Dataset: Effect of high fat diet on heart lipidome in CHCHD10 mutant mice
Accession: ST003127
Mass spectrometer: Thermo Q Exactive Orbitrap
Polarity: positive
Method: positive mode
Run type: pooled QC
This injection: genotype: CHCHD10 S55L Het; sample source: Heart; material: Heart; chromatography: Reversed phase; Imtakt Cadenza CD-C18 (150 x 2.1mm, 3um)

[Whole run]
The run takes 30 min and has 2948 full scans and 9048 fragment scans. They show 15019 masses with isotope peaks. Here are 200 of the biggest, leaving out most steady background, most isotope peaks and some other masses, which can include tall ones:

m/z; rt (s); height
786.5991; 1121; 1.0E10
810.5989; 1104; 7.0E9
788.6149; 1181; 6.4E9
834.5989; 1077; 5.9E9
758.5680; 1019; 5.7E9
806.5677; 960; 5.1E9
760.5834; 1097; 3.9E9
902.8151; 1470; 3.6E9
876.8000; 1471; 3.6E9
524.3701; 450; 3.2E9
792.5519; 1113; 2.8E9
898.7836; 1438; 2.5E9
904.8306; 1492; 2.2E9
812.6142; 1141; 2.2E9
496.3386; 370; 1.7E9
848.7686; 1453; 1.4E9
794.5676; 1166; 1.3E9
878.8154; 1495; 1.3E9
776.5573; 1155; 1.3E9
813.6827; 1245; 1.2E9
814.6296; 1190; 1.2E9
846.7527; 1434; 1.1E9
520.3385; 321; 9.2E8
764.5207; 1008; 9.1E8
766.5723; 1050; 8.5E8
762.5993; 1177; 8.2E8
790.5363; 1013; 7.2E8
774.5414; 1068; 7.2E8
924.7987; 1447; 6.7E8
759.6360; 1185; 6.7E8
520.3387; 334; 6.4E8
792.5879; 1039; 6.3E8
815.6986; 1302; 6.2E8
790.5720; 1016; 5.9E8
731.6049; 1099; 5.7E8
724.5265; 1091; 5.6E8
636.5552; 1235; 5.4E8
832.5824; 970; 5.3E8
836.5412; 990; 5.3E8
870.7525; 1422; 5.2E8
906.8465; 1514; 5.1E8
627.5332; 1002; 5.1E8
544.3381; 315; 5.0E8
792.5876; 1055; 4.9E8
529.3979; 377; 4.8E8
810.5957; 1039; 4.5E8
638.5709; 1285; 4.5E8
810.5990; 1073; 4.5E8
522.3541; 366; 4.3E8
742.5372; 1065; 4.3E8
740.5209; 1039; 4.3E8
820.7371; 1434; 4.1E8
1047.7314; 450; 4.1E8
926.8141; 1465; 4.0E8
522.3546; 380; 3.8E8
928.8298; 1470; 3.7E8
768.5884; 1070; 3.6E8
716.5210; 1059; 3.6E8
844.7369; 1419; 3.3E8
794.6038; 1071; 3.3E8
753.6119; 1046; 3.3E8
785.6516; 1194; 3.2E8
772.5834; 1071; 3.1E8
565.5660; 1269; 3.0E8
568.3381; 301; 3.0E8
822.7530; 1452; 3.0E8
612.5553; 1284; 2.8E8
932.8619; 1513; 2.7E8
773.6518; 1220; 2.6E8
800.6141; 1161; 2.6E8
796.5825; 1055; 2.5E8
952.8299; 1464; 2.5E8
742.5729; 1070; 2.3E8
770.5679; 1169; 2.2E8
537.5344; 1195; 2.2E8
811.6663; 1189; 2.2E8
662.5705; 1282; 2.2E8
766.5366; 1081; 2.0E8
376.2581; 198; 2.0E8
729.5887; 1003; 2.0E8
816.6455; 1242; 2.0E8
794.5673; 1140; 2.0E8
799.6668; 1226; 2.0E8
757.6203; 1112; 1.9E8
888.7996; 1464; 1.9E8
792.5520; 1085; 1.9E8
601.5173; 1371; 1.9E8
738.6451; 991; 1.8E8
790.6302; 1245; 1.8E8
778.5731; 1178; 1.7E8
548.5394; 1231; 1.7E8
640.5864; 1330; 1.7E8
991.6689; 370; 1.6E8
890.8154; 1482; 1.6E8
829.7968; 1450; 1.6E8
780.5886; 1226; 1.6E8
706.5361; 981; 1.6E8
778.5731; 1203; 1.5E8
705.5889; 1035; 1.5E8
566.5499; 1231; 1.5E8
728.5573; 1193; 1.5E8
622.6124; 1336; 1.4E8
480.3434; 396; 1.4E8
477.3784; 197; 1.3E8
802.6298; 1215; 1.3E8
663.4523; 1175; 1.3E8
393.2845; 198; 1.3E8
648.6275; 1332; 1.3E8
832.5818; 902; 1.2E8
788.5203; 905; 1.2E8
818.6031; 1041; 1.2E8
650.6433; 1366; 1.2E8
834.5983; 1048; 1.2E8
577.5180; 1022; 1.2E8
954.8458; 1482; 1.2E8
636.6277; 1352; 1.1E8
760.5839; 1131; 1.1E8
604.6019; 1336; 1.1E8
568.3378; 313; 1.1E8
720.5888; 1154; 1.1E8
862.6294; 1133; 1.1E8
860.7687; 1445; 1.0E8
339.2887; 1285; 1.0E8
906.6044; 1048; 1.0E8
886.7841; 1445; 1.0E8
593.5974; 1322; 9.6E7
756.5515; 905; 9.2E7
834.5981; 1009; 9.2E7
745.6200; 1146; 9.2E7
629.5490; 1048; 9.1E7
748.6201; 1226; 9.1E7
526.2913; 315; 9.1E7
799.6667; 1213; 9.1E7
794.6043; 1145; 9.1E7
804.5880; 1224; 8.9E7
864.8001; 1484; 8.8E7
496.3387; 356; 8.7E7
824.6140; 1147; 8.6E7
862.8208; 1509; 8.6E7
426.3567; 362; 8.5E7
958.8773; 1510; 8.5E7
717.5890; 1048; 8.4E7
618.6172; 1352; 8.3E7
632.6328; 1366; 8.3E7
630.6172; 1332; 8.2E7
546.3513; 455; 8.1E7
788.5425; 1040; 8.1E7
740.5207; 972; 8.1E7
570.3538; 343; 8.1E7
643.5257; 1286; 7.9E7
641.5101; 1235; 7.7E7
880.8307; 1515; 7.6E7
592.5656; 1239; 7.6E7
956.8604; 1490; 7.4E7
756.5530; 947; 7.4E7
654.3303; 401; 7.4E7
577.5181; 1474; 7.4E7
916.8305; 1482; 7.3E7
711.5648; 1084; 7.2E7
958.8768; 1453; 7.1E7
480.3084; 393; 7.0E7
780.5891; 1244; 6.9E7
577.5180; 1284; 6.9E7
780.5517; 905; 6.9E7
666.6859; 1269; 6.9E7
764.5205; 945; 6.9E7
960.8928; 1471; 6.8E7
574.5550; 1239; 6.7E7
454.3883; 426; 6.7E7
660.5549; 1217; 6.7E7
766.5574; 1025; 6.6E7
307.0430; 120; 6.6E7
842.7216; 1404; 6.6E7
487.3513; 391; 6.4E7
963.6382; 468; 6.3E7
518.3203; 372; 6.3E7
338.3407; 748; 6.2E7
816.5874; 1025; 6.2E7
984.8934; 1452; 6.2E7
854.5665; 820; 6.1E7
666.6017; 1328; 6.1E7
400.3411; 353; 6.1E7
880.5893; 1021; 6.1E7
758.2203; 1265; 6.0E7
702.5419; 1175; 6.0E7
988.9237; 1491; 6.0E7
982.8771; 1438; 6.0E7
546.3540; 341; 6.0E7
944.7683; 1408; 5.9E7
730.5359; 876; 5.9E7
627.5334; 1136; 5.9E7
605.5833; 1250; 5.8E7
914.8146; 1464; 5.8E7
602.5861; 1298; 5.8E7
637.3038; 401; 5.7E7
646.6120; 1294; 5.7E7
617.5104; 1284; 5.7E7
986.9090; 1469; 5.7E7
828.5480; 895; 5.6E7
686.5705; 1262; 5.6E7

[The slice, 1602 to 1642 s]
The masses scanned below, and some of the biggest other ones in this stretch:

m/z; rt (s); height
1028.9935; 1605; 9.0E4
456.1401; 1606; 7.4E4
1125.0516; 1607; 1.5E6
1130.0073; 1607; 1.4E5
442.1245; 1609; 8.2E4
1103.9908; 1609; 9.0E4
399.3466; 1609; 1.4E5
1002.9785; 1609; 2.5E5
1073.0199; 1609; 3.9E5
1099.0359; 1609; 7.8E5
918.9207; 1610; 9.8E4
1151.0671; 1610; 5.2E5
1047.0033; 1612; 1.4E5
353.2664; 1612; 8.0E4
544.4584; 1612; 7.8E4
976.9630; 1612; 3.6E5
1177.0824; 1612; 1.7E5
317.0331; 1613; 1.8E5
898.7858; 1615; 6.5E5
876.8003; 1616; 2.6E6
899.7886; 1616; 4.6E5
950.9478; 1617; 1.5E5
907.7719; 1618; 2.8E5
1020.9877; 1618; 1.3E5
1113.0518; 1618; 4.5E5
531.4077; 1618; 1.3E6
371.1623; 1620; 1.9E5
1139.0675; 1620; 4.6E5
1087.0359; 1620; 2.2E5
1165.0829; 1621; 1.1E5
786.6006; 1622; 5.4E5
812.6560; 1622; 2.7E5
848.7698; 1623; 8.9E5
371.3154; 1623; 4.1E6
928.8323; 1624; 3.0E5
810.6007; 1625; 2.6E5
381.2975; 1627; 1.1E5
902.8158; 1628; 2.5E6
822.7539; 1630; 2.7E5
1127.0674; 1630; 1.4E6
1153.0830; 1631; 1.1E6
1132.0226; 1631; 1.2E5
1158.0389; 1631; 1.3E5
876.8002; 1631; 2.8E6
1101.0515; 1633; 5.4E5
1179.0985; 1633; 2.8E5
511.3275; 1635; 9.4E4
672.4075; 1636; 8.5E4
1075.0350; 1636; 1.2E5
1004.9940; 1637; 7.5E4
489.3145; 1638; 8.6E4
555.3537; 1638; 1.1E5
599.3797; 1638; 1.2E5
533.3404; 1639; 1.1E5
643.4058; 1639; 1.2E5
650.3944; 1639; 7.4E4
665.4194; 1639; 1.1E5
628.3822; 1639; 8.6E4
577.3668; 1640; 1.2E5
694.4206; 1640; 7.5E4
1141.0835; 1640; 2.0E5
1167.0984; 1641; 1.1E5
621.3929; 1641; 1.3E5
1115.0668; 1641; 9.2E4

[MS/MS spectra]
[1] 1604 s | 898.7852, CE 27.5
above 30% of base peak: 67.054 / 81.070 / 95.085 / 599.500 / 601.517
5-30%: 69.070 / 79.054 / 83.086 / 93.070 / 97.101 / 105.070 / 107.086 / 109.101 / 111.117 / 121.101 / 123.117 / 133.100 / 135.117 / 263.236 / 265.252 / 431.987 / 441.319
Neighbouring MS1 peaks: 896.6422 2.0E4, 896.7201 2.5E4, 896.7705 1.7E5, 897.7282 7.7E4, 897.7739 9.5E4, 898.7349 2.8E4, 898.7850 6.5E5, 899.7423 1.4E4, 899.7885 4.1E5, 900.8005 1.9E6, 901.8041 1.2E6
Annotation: Ion C57H104NO6+, likely [M+NH4]+ of C57H100O6; structure open. Estimated probability 0.96. Likely class: Glycerolipids.
Assigned peaks:
  67.054 C5H7+
  69.070 C5H9+
  79.054 C6H7+
  81.070 C6H9+
  83.086 C6H11+
  93.070 C7H9+
  95.085 C7H11+
  97.101 C7H13+
  105.070 C8H9+
  107.086 C8H11+
  109.101 C8H13+
  111.117 C8H15+
  121.101 C9H13+
  123.117 C9H15+
  133.100 C10H13+
  135.117 C10H15+
  263.236 C18H31O+
  265.252 C18H33O+
  601.517 C39H69O4+

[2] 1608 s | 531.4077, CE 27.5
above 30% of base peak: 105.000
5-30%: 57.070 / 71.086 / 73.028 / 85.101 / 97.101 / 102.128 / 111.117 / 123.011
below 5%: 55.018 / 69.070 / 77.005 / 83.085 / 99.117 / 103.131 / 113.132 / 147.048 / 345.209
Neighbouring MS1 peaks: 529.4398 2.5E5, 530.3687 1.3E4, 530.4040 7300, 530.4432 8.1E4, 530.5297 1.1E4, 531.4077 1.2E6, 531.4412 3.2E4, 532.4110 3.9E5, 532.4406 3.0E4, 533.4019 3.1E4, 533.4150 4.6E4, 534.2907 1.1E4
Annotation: [M+H]+ of C30H58O5S; probably CCCCCCCCCCCCOC(=O)CCSCCC(=O)OCCCCCCC(O)CCCCC or a near isomer. Estimated probability 0.87. Likely class: Carboxylic acids and derivatives.
Assigned peaks:
  57.070 C4H9+
  69.070 C5H9+
  71.086 C5H11+
  73.028 C3H5O2+
  83.085 C6H11+
  85.101 C6H13+
  97.101 C7H13+
  105.000 C3H5O2S+
  111.117 C8H15+
  123.011 C3H7O3S+

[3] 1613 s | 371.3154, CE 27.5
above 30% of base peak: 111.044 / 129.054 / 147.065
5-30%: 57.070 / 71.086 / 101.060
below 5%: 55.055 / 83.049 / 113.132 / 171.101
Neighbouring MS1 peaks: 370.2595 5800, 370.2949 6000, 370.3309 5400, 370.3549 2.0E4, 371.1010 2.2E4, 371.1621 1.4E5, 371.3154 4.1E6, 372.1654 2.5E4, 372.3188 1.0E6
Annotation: Level 2: Di(2-ethylhexyl) adipate | C22H42O4 | [M+H]+ | CCCCC(CC)COC(=O)CCCCC(=O)OCC(CC)CCCC.
Assigned peaks:
  55.055 C4H7+
  57.070 C4H9+ (piece *CCCC)
  71.086 C5H11+
  101.060 C5H9O2+
  111.044 C6H7O2+
  129.054 C6H9O3+
  147.065 C6H11O4+

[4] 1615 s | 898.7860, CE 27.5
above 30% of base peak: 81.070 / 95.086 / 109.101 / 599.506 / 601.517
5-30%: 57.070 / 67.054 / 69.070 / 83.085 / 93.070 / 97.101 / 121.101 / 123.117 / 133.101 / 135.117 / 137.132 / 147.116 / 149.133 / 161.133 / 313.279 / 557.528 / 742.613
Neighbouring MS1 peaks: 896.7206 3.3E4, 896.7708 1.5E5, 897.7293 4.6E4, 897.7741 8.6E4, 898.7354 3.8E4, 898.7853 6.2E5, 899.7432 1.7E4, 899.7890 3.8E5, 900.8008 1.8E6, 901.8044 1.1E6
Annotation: Ion C57H104NO6+, likely [M+NH4]+ of C57H100O6; structure open. Estimated probability 0.96.
Assigned peaks:
  57.070 C4H9+
  67.054 C5H7+
  69.070 C5H9+
  81.070 C6H9+
  83.085 C6H11+
  93.070 C7H9+
  95.086 C7H11+
  97.101 C7H13+
  109.101 C8H13+
  121.101 C9H13+
  123.117 C9H15+
  133.101 C10H13+
  135.117 C10H15+
  137.132 C10H17+
  147.116 C11H15+
  149.133 C11H17+
  161.133 C12H17+
  557.528 C38H69O2+
  601.517 C39H69O4+

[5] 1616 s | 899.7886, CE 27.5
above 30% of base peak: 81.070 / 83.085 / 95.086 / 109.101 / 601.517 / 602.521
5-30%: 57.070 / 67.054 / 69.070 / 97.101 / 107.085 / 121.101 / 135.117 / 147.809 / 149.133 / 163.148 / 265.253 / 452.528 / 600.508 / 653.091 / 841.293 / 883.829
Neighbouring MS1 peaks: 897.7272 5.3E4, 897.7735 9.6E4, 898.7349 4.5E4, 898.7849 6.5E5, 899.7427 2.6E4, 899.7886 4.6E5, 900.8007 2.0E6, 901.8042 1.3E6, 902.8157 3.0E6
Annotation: Ion formula probably C57H104NO6+.

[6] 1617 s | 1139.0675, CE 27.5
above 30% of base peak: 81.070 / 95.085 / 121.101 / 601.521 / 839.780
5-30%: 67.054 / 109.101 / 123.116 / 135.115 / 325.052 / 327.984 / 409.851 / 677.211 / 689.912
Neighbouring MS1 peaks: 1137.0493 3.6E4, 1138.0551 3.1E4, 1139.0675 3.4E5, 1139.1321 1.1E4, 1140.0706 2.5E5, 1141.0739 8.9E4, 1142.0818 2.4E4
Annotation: Fragments with one fitting formula: 123.116 C9H15+, 121.101 C9H13+, 109.101 C8H13+, 95.085 C7H11+, 81.070 C6H9+, 67.054 C5H7+.

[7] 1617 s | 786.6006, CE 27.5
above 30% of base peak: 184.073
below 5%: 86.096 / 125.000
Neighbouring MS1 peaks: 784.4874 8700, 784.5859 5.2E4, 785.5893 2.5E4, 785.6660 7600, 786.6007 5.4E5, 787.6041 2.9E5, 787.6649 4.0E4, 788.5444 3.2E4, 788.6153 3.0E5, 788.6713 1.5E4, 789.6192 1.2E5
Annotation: Ion formula C44H85NO8P+; adduct and structure open. Estimated probability 1.00.

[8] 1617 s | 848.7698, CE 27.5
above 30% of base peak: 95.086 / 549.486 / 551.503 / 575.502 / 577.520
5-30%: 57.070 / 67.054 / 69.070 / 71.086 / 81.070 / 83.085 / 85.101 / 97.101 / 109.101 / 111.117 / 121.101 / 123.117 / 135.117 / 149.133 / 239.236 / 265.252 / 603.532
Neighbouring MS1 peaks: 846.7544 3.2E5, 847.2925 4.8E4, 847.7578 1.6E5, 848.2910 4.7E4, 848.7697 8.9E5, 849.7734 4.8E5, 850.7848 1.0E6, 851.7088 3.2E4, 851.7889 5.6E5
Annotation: [M+NH4]+ of TG 50:2, C53H98O6 (rule-based lipid annotation).
Assigned peaks:
  57.070 C4H9+
  67.054 C5H7+
  69.070 C5H9+
  71.086 C5H11+
  81.070 C6H9+
  83.085 C6H11+
  85.101 C6H13+
  95.086 C7H11+
  97.101 C7H13+
  109.101 C8H13+
  111.117 C8H15+
  121.101 C9H13+
  123.117 C9H15+
  135.117 C10H15+
  149.133 C11H17+
  239.236 C16H31O+
  265.252 C18H33O+
  549.486 C35H65O4+
  551.503 C35H67O4+
  575.502 C37H67O4+
  577.520 C37H69O4+
  603.532 C39H71O4+

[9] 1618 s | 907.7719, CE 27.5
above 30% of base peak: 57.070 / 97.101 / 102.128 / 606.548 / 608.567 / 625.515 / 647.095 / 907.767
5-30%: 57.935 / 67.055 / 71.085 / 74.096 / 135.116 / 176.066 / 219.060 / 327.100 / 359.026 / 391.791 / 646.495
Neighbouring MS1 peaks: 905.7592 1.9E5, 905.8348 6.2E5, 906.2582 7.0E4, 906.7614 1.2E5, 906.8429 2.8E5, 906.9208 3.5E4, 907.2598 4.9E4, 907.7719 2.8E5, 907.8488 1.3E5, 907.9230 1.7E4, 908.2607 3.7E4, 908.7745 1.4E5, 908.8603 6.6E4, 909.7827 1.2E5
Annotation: Ion formula C57H104NaO6+; adduct and structure open. This ion alone may not settle the call.

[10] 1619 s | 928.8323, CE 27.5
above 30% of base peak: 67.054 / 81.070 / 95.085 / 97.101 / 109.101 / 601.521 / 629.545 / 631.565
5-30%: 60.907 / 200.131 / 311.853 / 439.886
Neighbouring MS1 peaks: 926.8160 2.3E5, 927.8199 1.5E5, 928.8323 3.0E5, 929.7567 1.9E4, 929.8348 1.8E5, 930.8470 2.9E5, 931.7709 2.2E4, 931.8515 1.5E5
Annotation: Ion formula C59H110NO6+; adduct and structure open.

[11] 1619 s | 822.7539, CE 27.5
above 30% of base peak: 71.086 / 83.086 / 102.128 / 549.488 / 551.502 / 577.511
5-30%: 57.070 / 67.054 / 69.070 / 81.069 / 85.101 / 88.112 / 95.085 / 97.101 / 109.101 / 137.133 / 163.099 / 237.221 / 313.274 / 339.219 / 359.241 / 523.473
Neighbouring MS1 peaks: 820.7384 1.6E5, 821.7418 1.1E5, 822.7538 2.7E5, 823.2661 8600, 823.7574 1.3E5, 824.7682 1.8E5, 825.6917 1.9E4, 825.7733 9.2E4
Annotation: Ion formula C51H100NO6+; adduct and structure open. Estimated probability 0.99.
Assigned peaks:
  57.070 C4H9+
  67.054 C5H7+
  69.070 C5H9+
  71.086 C5H11+
  81.069 C6H9+
  83.086 C6H11+
  85.101 C6H13+
  95.085 C7H11+
  97.101 C7H13+
  109.101 C8H13+
  137.133 C10H17+
  237.221 C16H29O+
  313.274 C19H37O3+
  359.241 C19H35O6+
  523.473 C33H63O4+
  549.488 C35H65O4+
  551.502 C35H67O4+

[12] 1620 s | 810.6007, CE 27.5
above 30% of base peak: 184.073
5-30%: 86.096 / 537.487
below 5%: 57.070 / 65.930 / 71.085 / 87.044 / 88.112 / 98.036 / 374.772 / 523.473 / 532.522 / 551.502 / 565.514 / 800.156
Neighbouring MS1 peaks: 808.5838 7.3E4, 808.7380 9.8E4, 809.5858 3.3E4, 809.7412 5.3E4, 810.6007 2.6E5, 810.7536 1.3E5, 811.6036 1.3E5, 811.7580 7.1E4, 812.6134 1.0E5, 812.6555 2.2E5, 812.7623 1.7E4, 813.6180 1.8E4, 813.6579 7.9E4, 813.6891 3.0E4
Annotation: [M+H]+ of PC 38:4, C46H84NO8P (rule-based lipid annotation).
Assigned peaks:
  86.096 C5H12N+
  537.487 C34H65O4+

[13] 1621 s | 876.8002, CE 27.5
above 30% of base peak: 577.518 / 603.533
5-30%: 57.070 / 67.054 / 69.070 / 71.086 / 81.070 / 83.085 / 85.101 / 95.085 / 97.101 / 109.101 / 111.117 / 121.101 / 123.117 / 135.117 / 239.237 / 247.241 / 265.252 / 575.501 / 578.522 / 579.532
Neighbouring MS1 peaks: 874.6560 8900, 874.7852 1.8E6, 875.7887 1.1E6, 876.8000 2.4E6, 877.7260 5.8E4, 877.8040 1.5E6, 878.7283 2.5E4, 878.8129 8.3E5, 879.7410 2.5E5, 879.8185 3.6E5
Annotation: [M+NH4]+ of TG 52:2, C55H102O6 (rule-based lipid annotation).
Assigned peaks:
  57.070 C4H9+
  67.054 C5H7+
  69.070 C5H9+
  71.086 C5H11+
  81.070 C6H9+
  83.085 C6H11+
  85.101 C6H13+
  95.085 C7H11+
  97.101 C7H13+
  109.101 C8H13+
  111.117 C8H15+
  121.101 C9H13+
  123.117 C9H15+
  135.117 C10H15+
  239.237 C16H31O+
  247.241 C18H31+
  265.252 C18H33O+
  575.501 C37H67O4+
  577.518 C37H69O4+
  579.532 C37H71O4+
  603.533 C39H71O4+

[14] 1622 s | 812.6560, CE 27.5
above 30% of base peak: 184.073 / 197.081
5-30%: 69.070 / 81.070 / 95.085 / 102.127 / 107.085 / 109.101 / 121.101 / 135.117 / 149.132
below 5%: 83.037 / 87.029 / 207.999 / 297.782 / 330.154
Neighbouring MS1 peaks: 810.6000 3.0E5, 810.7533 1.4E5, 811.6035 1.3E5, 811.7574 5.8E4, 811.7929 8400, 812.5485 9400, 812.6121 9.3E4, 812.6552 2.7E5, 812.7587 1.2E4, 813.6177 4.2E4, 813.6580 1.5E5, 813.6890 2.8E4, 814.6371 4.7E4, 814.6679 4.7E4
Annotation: Fragments with one fitting formula: 149.132 C11H17+, 135.117 C10H15+, 121.101 C9H13+, 109.101 C8H13+, 107.085 C8H11+, 102.127 C6H16N+, 95.085 C7H11+, 81.070 C6H9+, 69.070 C5H9+.

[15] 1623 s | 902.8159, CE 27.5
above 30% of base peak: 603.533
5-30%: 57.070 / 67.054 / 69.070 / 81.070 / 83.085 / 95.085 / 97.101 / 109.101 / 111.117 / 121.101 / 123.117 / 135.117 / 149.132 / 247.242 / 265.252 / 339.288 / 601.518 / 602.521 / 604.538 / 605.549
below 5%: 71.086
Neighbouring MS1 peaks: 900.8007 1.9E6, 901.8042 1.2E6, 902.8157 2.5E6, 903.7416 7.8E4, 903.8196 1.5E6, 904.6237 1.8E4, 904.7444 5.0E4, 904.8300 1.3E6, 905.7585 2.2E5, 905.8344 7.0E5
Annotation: [M+NH4]+ of TG 54:3, C57H104O6 (rule-based lipid annotation).
Assigned peaks:
  57.070 C4H9+
  67.054 C5H7+
  69.070 C5H9+
  71.086 C5H11+
  81.070 C6H9+
  83.085 C6H11+
  95.085 C7H11+
  97.101 C7H13+
  109.101 C8H13+
  111.117 C8H15+
  121.101 C9H13+
  123.117 C9H15+
  135.117 C10H15+
  149.132 C11H17+
  247.242 C18H31+
  265.252 C18H33O+
  601.518 C39H69O4+
  603.533 C39H71O4+
  605.549 C39H73O4+

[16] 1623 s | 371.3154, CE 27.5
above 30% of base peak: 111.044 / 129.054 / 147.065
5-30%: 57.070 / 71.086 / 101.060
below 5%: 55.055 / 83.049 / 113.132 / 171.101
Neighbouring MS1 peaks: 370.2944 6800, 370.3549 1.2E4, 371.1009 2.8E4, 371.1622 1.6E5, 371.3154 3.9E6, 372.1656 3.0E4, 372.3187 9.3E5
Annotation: Level 2: Di(2-ethylhexyl) adipate | C22H42O4 | [M+H]+ | CCCCC(CC)COC(=O)CCCCC(=O)OCC(CC)CCCC.
Assigned peaks:
  55.055 C4H7+
  57.070 C4H9+ (piece *CCCC)
  71.086 C5H11+
  101.060 C5H9O2+
  111.044 C6H7O2+
  129.054 C6H9O3+
  147.065 C6H11O4+

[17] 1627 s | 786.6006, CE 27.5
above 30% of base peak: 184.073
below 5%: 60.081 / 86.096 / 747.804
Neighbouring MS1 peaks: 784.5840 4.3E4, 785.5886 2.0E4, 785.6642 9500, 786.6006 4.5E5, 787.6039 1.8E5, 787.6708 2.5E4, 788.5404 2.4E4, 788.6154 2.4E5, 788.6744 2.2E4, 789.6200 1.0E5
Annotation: Ion formula C44H85NO8P+; adduct and structure open. Estimated probability 1.00. Likely class: Glycerophospholipids.

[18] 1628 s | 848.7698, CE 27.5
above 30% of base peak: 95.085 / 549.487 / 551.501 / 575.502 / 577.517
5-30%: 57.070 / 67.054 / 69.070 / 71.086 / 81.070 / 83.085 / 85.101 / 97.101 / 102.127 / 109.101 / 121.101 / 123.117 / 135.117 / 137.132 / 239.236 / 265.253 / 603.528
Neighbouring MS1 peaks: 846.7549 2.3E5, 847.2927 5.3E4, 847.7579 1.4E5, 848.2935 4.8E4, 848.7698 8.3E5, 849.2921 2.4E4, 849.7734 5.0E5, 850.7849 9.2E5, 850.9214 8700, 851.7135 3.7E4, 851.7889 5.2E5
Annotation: Lipid: TG 50:2 (C53H98O6, [M+NH4]+).
Assigned peaks:
  57.070 C4H9+
  67.054 C5H7+
  69.070 C5H9+
  71.086 C5H11+
  81.070 C6H9+
  83.085 C6H11+
  85.101 C6H13+
  95.085 C7H11+
  97.101 C7H13+
  102.127 C6H16N+
  109.101 C8H13+
  121.101 C9H13+
  123.117 C9H15+
  135.117 C10H15+
  137.132 C10H17+
  239.236 C16H31O+
  265.253 C18H33O+
  549.487 C35H65O4+
  551.501 C35H67O4+
  575.502 C37H67O4+
  577.517 C37H69O4+

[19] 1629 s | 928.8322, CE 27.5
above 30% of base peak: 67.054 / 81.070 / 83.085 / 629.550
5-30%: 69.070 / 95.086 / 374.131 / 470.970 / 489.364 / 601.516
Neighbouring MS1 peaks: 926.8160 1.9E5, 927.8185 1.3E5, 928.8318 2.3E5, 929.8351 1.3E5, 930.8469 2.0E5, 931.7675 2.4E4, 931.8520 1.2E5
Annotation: Ion formula probably C59H110NO6+.
Assigned peaks:
  67.054 C5H7+
  69.070 C5H9+
  81.070 C6H9+
  83.085 C6H11+
  95.086 C7H11+
  601.516 C39H69O4+
  629.550 C41H73O4+

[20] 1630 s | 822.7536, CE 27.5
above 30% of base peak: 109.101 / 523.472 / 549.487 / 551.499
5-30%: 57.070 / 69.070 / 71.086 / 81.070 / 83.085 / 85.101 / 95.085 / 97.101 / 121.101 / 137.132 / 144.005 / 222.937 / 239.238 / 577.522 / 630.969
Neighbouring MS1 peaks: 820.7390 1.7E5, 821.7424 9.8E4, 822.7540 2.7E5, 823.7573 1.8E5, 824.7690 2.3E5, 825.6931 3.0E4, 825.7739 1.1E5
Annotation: Lipid: TG 48:1 (C51H96O6, [M+NH4]+).
Assigned peaks:
  57.070 C4H9+
  69.070 C5H9+
  71.086 C5H11+
  81.070 C6H9+
  83.085 C6H11+
  85.101 C6H13+
  95.085 C7H11+
  97.101 C7H13+
  109.101 C8H13+
  121.101 C9H13+
  137.132 C10H17+
  523.472 C33H63O4+
  549.487 C35H65O4+

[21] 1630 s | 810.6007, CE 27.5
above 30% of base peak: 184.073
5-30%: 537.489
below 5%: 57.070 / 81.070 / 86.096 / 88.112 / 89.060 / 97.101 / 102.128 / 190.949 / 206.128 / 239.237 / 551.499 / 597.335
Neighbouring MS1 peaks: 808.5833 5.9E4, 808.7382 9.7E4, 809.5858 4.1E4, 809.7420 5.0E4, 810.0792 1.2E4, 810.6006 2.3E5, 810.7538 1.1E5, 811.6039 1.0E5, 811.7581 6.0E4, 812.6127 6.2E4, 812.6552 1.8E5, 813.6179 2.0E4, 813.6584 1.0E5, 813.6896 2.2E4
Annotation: Fragments are those of a phosphatidylcholine. Mass fits PC 38:4, C46H84NO8P, as [M+H]+.

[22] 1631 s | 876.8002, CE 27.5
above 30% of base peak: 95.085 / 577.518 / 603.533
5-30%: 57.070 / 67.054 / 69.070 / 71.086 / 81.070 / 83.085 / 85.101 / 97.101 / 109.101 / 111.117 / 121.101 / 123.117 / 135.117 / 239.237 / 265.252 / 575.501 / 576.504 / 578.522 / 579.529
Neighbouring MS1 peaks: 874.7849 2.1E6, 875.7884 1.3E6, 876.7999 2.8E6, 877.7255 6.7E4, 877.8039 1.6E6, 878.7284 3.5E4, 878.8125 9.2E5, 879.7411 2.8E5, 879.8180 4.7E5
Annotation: triacylglycerol; TG 52:2; C55H102O6; [M+NH4]+.
Assigned peaks:
  57.070 C4H9+
  67.054 C5H7+
  69.070 C5H9+
  71.086 C5H11+
  81.070 C6H9+
  83.085 C6H11+
  85.101 C6H13+
  95.085 C7H11+
  97.101 C7H13+
  109.101 C8H13+
  111.117 C8H15+
  121.101 C9H13+
  123.117 C9H15+
  135.117 C10H15+
  239.237 C16H31O+
  265.252 C18H33O+
  575.501 C37H67O4+
  577.518 C37H69O4+
  603.533 C39H71O4+

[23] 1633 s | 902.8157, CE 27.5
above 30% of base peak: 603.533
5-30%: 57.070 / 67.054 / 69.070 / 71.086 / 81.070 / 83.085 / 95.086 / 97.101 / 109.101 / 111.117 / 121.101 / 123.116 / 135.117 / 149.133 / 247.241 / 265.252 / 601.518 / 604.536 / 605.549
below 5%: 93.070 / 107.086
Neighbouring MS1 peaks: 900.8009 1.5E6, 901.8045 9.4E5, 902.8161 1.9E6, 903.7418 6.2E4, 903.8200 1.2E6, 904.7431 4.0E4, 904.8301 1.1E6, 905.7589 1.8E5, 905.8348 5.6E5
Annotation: Level 3: TG 54:3 | C57H104O6 | [M+NH4]+.
Assigned peaks:
  57.070 C4H9+
  67.054 C5H7+
  69.070 C5H9+
  71.086 C5H11+
  81.070 C6H9+
  83.085 C6H11+
  93.070 C7H9+
  95.086 C7H11+
  97.101 C7H13+
  107.086 C8H11+
  109.101 C8H13+
  111.117 C8H15+
  121.101 C9H13+
  123.116 C9H15+
  135.117 C10H15+
  149.133 C11H17+
  247.241 C18H31+
  265.252 C18H33O+
  601.518 C39H69O4+
  603.533 C39H71O4+
  605.549 C39H73O4+

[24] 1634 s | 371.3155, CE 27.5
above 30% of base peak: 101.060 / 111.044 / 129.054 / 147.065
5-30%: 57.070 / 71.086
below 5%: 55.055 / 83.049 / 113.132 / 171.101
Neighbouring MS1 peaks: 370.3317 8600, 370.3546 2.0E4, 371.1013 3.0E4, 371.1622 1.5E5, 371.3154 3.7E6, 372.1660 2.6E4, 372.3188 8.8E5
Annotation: [M+H]+, C22H42O4, CCCCC(CC)COC(=O)CCCCC(=O)OCC(CC)CCCC, Di(2-ethylhexyl) adipate [level 2].
Assigned peaks:
  55.055 C4H7+
  57.070 C4H9+ (piece *CCCC)
  71.086 C5H11+
  101.060 C5H9O2+
  111.044 C6H7O2+
  129.054 C6H9O3+
  147.065 C6H11O4+

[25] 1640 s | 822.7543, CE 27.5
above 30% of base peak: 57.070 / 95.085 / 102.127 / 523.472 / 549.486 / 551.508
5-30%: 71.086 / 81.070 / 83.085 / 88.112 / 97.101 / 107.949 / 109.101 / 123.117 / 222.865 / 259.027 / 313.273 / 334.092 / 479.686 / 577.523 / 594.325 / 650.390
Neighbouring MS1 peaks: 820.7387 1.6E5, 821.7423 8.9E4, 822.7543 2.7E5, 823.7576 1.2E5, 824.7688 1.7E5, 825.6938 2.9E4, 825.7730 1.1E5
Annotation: Ion formula C51H100NO6+; adduct and structure open. Estimated probability 0.90.
Assigned peaks:
  57.070 C4H9+
  71.086 C5H11+
  81.070 C6H9+
  83.085 C6H11+
  95.085 C7H11+
  97.101 C7H13+
  109.101 C8H13+
  123.117 C9H15+
  313.273 C19H37O3+
  523.472 C33H63O4+
  549.486 C35H65O4+

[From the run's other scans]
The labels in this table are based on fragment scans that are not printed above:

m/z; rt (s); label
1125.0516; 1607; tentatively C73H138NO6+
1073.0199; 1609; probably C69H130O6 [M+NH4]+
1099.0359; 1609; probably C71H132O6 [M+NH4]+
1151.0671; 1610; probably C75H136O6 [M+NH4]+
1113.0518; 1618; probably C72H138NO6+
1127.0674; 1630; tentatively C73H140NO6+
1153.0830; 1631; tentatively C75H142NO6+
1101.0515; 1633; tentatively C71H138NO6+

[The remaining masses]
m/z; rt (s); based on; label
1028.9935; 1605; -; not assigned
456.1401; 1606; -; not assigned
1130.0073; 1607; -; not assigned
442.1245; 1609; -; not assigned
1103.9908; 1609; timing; probably [M+Na]+ of the molecule that gives 1099.0359 (C71H132O6)
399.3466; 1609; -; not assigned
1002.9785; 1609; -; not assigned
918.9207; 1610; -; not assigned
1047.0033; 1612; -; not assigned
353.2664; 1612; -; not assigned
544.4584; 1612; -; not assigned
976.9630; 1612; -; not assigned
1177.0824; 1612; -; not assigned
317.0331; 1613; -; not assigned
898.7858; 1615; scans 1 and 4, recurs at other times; probably C57H100O6 [M+NH4]+ (perhaps background, or a peak's tail)
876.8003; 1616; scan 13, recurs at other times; TG 52:2, C55H102O6 [M+NH4]+ (perhaps background, or a peak's tail)
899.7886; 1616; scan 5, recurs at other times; perhaps an isotope peak of C57H104NO6+ (perhaps background, or a peak's tail)
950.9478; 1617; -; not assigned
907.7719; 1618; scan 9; probably C57H104NaO6+
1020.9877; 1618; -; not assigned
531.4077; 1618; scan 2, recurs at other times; likely CCCCCCCCCCCCOC(=O)CCSCCC(=O)OCCCCCCC(O)CCCCC or an isomer, C30H58O5S [M+H]+, usually a lab contaminant (perhaps background, or a peak's tail)
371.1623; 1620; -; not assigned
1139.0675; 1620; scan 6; not assigned
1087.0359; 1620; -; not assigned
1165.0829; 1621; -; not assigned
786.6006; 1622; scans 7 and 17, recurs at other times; C44H85NO8P+ (perhaps background, or a peak's tail)
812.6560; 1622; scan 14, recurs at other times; not assigned (perhaps background, or a peak's tail)
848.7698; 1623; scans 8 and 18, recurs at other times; TG 50:2, C53H98O6 [M+NH4]+ (perhaps background, or a peak's tail)
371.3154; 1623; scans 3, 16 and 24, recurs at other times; putatively Di(2-ethylhexyl) adipate, C22H42O4 [M+H]+, usually a lab contaminant (perhaps background, or a peak's tail)
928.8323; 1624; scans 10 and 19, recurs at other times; probably C59H110NO6+ (perhaps background, or a peak's tail)
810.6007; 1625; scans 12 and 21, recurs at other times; PC 38:4, C46H84NO8P [M+H]+ (perhaps background, or a peak's tail)
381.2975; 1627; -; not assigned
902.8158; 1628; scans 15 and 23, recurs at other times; TG 54:3, C57H104O6 [M+NH4]+ (perhaps background, or a peak's tail)
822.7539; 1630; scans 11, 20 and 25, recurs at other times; TG 48:1, C51H96O6 [M+NH4]+ (perhaps background, or a peak's tail)
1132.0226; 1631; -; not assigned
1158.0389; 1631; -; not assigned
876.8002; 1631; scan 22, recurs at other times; TG 52:2, C55H102O6 [M+NH4]+ (perhaps background, or a peak's tail)
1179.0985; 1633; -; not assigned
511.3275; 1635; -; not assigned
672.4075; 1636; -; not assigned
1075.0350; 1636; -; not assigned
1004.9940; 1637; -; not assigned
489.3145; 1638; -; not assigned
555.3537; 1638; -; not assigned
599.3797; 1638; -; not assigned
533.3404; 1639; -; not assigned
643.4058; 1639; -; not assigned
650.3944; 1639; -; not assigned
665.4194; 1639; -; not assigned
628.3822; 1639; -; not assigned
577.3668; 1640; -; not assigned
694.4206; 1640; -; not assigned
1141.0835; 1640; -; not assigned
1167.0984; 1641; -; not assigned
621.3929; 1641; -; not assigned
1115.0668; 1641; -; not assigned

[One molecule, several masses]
- At 1609 s, 2 masses probably come from one molecule, C71H132O6: 1099.0359 [M+NH4]+ and 1103.9908 [M+Na]+.